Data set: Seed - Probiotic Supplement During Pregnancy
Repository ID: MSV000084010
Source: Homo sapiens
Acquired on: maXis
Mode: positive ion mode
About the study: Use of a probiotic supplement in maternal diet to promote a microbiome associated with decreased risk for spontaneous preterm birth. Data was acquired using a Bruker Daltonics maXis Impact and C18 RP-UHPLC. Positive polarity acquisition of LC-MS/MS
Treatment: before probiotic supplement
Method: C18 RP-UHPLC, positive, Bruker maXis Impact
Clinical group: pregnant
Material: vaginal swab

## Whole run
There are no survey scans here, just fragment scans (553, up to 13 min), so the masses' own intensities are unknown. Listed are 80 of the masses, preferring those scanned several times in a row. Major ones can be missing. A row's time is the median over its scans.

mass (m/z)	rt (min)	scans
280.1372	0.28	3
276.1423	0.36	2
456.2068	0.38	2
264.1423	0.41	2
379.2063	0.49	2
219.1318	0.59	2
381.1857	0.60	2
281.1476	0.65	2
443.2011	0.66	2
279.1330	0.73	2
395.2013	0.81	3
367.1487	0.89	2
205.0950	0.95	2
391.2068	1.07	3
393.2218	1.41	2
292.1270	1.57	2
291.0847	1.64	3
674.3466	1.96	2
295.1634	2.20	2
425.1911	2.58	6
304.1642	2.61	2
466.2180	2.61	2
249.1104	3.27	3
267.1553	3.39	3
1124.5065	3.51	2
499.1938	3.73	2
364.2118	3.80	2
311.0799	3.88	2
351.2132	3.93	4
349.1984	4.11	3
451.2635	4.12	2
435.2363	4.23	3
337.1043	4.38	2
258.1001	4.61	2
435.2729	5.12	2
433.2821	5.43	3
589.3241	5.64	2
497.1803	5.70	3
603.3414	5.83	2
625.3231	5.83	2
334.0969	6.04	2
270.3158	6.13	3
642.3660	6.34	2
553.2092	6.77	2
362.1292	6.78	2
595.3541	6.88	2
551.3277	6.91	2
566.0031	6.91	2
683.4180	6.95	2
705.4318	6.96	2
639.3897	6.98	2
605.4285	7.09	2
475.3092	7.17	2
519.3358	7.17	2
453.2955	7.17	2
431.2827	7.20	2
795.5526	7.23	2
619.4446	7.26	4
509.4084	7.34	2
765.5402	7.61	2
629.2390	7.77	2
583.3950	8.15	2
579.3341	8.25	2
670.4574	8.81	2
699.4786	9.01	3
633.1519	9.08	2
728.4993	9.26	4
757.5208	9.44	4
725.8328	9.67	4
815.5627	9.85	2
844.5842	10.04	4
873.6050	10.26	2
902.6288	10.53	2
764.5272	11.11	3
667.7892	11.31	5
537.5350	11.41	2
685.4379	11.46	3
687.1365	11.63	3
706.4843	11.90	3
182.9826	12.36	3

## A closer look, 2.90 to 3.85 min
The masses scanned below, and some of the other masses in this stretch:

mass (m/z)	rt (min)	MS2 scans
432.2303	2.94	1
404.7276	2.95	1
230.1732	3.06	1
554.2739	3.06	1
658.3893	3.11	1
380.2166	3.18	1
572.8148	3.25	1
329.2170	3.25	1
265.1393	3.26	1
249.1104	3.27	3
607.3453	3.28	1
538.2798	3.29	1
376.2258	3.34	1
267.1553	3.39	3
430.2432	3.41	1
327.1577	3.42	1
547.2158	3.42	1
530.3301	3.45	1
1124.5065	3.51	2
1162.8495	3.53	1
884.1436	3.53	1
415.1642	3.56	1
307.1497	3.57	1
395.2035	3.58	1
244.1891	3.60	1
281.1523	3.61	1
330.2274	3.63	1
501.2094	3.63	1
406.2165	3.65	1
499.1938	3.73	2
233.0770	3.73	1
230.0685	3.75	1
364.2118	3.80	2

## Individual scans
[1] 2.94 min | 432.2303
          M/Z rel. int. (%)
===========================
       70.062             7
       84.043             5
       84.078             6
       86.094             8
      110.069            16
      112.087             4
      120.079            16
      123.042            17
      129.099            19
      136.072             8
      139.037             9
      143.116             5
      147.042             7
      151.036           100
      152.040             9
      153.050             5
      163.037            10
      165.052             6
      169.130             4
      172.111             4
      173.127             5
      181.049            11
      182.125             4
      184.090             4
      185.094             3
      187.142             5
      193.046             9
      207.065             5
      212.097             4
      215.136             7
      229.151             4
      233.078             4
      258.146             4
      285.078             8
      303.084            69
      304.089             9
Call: Low-mass fragments fit 86.094 C5H12N+, 84.078 C5H10N+, 70.062 C4H8N+. No confident formula. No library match.

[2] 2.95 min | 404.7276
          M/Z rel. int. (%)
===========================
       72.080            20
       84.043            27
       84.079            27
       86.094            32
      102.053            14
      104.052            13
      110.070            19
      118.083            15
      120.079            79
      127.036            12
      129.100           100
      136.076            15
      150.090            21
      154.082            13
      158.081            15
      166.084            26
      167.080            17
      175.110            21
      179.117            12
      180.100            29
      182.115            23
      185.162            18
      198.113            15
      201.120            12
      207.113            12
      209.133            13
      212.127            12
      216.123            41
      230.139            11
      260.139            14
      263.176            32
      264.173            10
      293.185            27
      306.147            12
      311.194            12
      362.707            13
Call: Low-mass fragments fit 102.053 C4H8NO2+, 86.094 C5H12N+, 84.079 C5H10N+, 72.080 C4H10N+. Commonly read as 86.094 (leucine or isoleucine immonium), 84.079 (lysine or pipecolate immonium), though other structures fit. No confident formula. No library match.

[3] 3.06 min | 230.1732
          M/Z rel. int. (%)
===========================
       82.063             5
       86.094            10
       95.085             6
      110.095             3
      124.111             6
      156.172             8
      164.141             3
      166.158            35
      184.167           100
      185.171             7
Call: Ion C12H24NO3+, likely [M+H]+ of C12H23NO3; structure open.
Peaks:
  184.167 C11H22NO+ loss of CH2O2
  166.158 C11H20N+ loss of CH2O2 + H2O
  156.172 C10H22N+ loss of C2H2O3
  124.111 C8H14N+
  95.085 C7H11+
  86.094 C5H12N+
  82.063 C5H8N+

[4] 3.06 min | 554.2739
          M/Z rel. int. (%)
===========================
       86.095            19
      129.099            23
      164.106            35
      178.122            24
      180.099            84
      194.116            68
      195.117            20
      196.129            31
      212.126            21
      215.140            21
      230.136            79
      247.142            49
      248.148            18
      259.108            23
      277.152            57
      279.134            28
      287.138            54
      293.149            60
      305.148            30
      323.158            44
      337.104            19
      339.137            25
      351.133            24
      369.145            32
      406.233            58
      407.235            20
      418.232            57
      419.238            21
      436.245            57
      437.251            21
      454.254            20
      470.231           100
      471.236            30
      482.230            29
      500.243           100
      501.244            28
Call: Mass differences fit 3 H2O to 500.243. Low-mass fragments fit 86.095 C5H12N+. Commonly read as 86.095 (leucine or isoleucine immonium), though other structures fit. Candidate ion formulas, none certain: C26H45NNaO8S+ 0.09. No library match.

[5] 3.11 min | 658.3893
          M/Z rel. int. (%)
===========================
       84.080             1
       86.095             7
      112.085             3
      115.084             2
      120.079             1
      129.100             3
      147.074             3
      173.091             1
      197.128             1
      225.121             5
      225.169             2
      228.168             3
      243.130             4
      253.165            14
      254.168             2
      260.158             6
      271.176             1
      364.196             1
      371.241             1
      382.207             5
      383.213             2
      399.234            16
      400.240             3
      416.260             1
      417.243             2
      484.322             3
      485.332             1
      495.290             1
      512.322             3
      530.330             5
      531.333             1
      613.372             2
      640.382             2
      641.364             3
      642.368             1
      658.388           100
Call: Low-mass fragments fit 115.084 C5H11N2O+, 86.095 C5H12N+, 84.080 C5H10N+. Commonly read as 86.095 (leucine or isoleucine immonium), though other structures fit. Candidate ion formulas, none certain: C32H56N3O11+ 0.33. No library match.

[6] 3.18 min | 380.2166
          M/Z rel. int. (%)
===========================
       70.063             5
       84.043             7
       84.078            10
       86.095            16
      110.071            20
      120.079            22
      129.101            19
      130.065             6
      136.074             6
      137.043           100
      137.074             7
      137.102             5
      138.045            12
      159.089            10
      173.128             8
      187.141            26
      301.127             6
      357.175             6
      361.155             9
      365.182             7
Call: Low-mass fragments fit 86.095 C5H12N+, 84.078 C5H10N+, 70.063 C4H8N+. Commonly read as 86.095 (leucine or isoleucine immonium), though other structures fit. Candidate ion formulas, none certain: C19H30N3O5+ 0.12. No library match.

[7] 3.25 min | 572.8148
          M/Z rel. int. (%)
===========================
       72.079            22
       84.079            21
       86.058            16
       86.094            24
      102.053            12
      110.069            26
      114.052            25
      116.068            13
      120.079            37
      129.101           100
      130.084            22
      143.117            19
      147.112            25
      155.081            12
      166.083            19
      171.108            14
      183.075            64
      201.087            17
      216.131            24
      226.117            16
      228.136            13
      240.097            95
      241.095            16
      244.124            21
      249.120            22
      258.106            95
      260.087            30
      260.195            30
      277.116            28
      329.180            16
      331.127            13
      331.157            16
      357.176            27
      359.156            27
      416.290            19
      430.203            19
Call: Low-mass fragments fit 116.068 C5H10NO2+, 102.053 C4H8NO2+, 86.094 C5H12N+, 86.058 C4H8NO+, 84.079 C5H10N+, 72.079 C4H10N+. Commonly read as 86.094 (leucine or isoleucine immonium), 84.079 (lysine or pipecolate immonium), though other structures fit. No confident formula. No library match.

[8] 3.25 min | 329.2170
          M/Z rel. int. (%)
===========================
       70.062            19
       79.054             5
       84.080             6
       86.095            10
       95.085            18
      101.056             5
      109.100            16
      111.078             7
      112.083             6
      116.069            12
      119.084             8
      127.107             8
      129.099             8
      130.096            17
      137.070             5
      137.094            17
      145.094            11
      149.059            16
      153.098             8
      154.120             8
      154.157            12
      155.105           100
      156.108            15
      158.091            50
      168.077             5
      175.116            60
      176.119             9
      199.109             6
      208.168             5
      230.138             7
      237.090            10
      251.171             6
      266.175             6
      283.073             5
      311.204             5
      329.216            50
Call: Best ion formula, uncertain: C15H29N4O4+.
Peaks:
  329.216 precursor
  311.204 C15H27N4O3+ loss of H2O
  208.168 C13H22NO+
  175.116 C6H15N4O2+
  158.091 C6H12N3O2+
  155.105 C9H15O2+
  154.157 C10H20N+
  154.120 C9H16NO+
  149.059 C9H9O2+
  145.094 C6H13N2O2+
  137.094 C9H13O+
  137.070 C7H9N2O+
  130.096 C5H12N3O+
  129.099 C6H13N2O+
  119.084 C9H11+
  116.069 C5H10NO2+
  109.100 C8H13+
  95.085 C7H11+
  86.095 C5H12N+
  84.080 C5H10N+
  79.054 C6H7+

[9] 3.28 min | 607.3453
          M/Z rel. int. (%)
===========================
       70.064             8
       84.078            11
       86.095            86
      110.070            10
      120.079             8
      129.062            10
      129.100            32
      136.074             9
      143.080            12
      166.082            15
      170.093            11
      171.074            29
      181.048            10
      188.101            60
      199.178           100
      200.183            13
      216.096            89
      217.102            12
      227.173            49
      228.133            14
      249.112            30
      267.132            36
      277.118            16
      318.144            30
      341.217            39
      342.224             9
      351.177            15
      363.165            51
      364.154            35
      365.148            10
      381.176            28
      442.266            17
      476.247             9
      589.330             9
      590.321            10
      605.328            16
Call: Ion C29H47N6O8+, likely [M+H]+ of C29H46N6O8; structure open.
Peaks:
  589.330 C29H45N6O7+ loss of H2O
  381.176 C17H25N4O6+
  363.165 C17H23N4O5+
  228.133 C10H18N3O3+
  227.173 C12H23N2O2+
  216.096 C8H14N3O4+
  199.178 C11H23N2O+
  188.101 C7H14N3O3+
  171.074 C7H11N2O3+
  170.093 C12H12N+
  143.080 C6H11N2O2+
  136.074 C8H10NO+
  129.100 C6H13N2O+
  120.079 C8H10N+
  110.070 C5H8N3+
  86.095 C5H12N+
  84.078 C5H10N+
  70.064 C4H8N+

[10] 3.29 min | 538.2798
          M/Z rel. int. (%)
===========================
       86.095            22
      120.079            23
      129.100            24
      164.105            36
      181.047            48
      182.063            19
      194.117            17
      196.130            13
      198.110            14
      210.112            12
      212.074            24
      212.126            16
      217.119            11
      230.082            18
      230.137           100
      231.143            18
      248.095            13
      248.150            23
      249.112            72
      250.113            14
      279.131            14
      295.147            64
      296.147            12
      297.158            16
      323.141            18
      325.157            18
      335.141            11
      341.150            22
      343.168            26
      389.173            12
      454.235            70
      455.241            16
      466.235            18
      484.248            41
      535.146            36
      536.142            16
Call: Mass differences fit 3 H2O to 484.248. Low-mass fragments fit 86.095 C5H12N+. Commonly read as 86.095 (leucine or isoleucine immonium), though other structures fit. No confident formula. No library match.

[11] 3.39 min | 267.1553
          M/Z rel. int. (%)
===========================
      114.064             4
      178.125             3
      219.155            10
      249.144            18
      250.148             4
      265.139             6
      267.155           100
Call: Tentatively Brassylic acid, O=C(O)CCCCCCCCCCCC(=O)O or a related isomer (C13H24O4, [M+Na]+).
Peaks:
  267.155 precursor
  249.144 C13H22NaO3+ loss of H2O
  219.155 C11H23O4+ loss of C2HNa
Chance of each structure for C13H24O4 [M+Na]+:
  Brassylic acid, O=C(O)CCCCCCCCCCCC(=O)O (0.38)
  7-Megastigmene-3,5,6,9-tetraol, CC(O)C=CC1(O)C(C)(C)CC(O)CC1(C)O (0.03)
  not listed (0.59)

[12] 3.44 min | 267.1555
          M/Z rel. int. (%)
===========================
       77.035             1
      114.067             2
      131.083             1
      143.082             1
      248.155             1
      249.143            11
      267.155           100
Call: Best ion formula, uncertain: C13H24NaO4+.
Peaks:
  267.155 precursor
  249.143 C13H22NaO3+ loss of H2O

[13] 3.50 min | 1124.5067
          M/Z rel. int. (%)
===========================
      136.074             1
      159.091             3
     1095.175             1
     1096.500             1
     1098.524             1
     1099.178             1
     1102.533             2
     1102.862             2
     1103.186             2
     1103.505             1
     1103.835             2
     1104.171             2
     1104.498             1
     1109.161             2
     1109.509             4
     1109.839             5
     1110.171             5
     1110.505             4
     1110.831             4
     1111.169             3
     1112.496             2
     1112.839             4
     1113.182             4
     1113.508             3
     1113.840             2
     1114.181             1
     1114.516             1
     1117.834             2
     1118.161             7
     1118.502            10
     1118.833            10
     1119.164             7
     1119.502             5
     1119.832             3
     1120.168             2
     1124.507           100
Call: Mass differences fit HF to 1104.498, CO to 1096.500. No confident formula. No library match.

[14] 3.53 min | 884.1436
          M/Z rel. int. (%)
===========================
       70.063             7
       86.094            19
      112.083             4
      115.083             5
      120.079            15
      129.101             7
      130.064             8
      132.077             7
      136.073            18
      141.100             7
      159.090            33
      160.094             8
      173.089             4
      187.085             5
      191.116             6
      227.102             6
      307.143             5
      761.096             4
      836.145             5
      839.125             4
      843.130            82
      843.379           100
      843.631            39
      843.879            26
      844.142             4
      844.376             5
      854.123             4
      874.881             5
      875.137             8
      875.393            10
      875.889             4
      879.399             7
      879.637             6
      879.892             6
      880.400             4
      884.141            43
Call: Low-mass fragments fit 86.094 C5H12N+, 70.063 C4H8N+. Commonly read as 86.094 (leucine or isoleucine immonium), though other structures fit. No confident formula. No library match.

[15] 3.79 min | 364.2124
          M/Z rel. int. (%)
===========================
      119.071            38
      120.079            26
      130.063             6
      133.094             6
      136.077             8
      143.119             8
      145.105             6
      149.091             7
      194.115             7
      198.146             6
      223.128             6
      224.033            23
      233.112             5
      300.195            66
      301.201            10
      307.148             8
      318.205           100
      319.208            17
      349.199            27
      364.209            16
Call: Ion C20H30NO5+, likely [M+H]+ of C20H29NO5; structure open. This scan alone may not settle the call.
Peaks:
  364.209 precursor
  318.205 C19H28NO3+ loss of CH2O2
  307.148 C17H23O5+ loss of C3H7N
  300.195 C19H26NO2+ loss of CH2O2 + H2O
  198.146 C11H20NO2+
  194.115 C11H16NO2+
  130.063 C9H8N+
  120.079 C8H10N+
Chance of each structure for C20H29NO5 [M+H]+:
  O=C(O)CCCCCCCCCC(=O)NC(Cc1ccccc1)C(=O)O (in silico) (0.11)
  not listed (0.89)

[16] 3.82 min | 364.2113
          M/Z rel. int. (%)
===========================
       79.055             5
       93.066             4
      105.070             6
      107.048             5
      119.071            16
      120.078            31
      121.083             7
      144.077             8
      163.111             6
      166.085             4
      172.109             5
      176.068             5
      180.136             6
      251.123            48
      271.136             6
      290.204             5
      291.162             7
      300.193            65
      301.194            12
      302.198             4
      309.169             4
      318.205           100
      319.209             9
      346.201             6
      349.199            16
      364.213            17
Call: Ion C20H30NO5+, likely [M+H]+ of C20H29NO5; structure open.
Peaks:
  346.201 C20H28NO4+ loss of H2O
  318.205 C19H28NO3+ loss of CH2O2
  300.193 C19H26NO2+ loss of CH2O2 + H2O
  251.123 C14H19O4+
  180.136 C11H18NO+
  176.068 C10H10NO2+
  172.109 C12H14N+
  166.085 C9H12NO2+
  163.111 C11H15O+
  144.077 C10H10N+
  120.078 C8H10N+
  107.048 C7H7O+
  105.070 C8H9+
  79.055 C6H7+
Chance of each structure for C20H29NO5 [M+H]+:
  O=C(O)CCCCCCCCCC(=O)NC(Cc1ccccc1)C(=O)O (in silico) (0.14)
  not listed (0.86)

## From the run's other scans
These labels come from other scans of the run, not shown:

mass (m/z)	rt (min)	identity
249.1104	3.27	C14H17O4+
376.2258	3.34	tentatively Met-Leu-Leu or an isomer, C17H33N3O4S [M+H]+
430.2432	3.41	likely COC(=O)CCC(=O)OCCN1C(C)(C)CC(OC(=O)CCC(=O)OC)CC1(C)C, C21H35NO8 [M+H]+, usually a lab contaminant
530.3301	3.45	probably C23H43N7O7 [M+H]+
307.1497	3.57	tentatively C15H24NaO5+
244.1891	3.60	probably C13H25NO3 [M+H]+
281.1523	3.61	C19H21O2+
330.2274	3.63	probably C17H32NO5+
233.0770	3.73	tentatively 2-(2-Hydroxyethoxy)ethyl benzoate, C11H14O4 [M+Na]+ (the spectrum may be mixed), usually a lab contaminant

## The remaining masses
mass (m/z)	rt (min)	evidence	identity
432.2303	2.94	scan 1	unassigned
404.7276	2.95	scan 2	unassigned
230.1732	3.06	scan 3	probably C12H23NO3 [M+H]+
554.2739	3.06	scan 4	unassigned
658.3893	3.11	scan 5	unassigned
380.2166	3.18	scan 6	unassigned
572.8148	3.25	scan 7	unassigned
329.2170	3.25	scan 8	tentatively C15H29N4O4+
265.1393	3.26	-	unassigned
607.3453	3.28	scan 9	probably C29H46N6O8 [M+H]+
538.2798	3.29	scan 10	unassigned
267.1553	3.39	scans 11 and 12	tentatively Brassylic acid or an isomer, C13H24O4 [M+Na]+, usually a lab contaminant
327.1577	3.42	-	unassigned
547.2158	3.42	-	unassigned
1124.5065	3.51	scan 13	unassigned
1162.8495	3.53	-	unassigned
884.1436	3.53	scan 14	unassigned
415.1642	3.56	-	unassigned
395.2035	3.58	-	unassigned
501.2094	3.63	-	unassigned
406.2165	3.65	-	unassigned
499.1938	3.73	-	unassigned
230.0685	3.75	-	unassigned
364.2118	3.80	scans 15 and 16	probably C20H29NO5 [M+H]+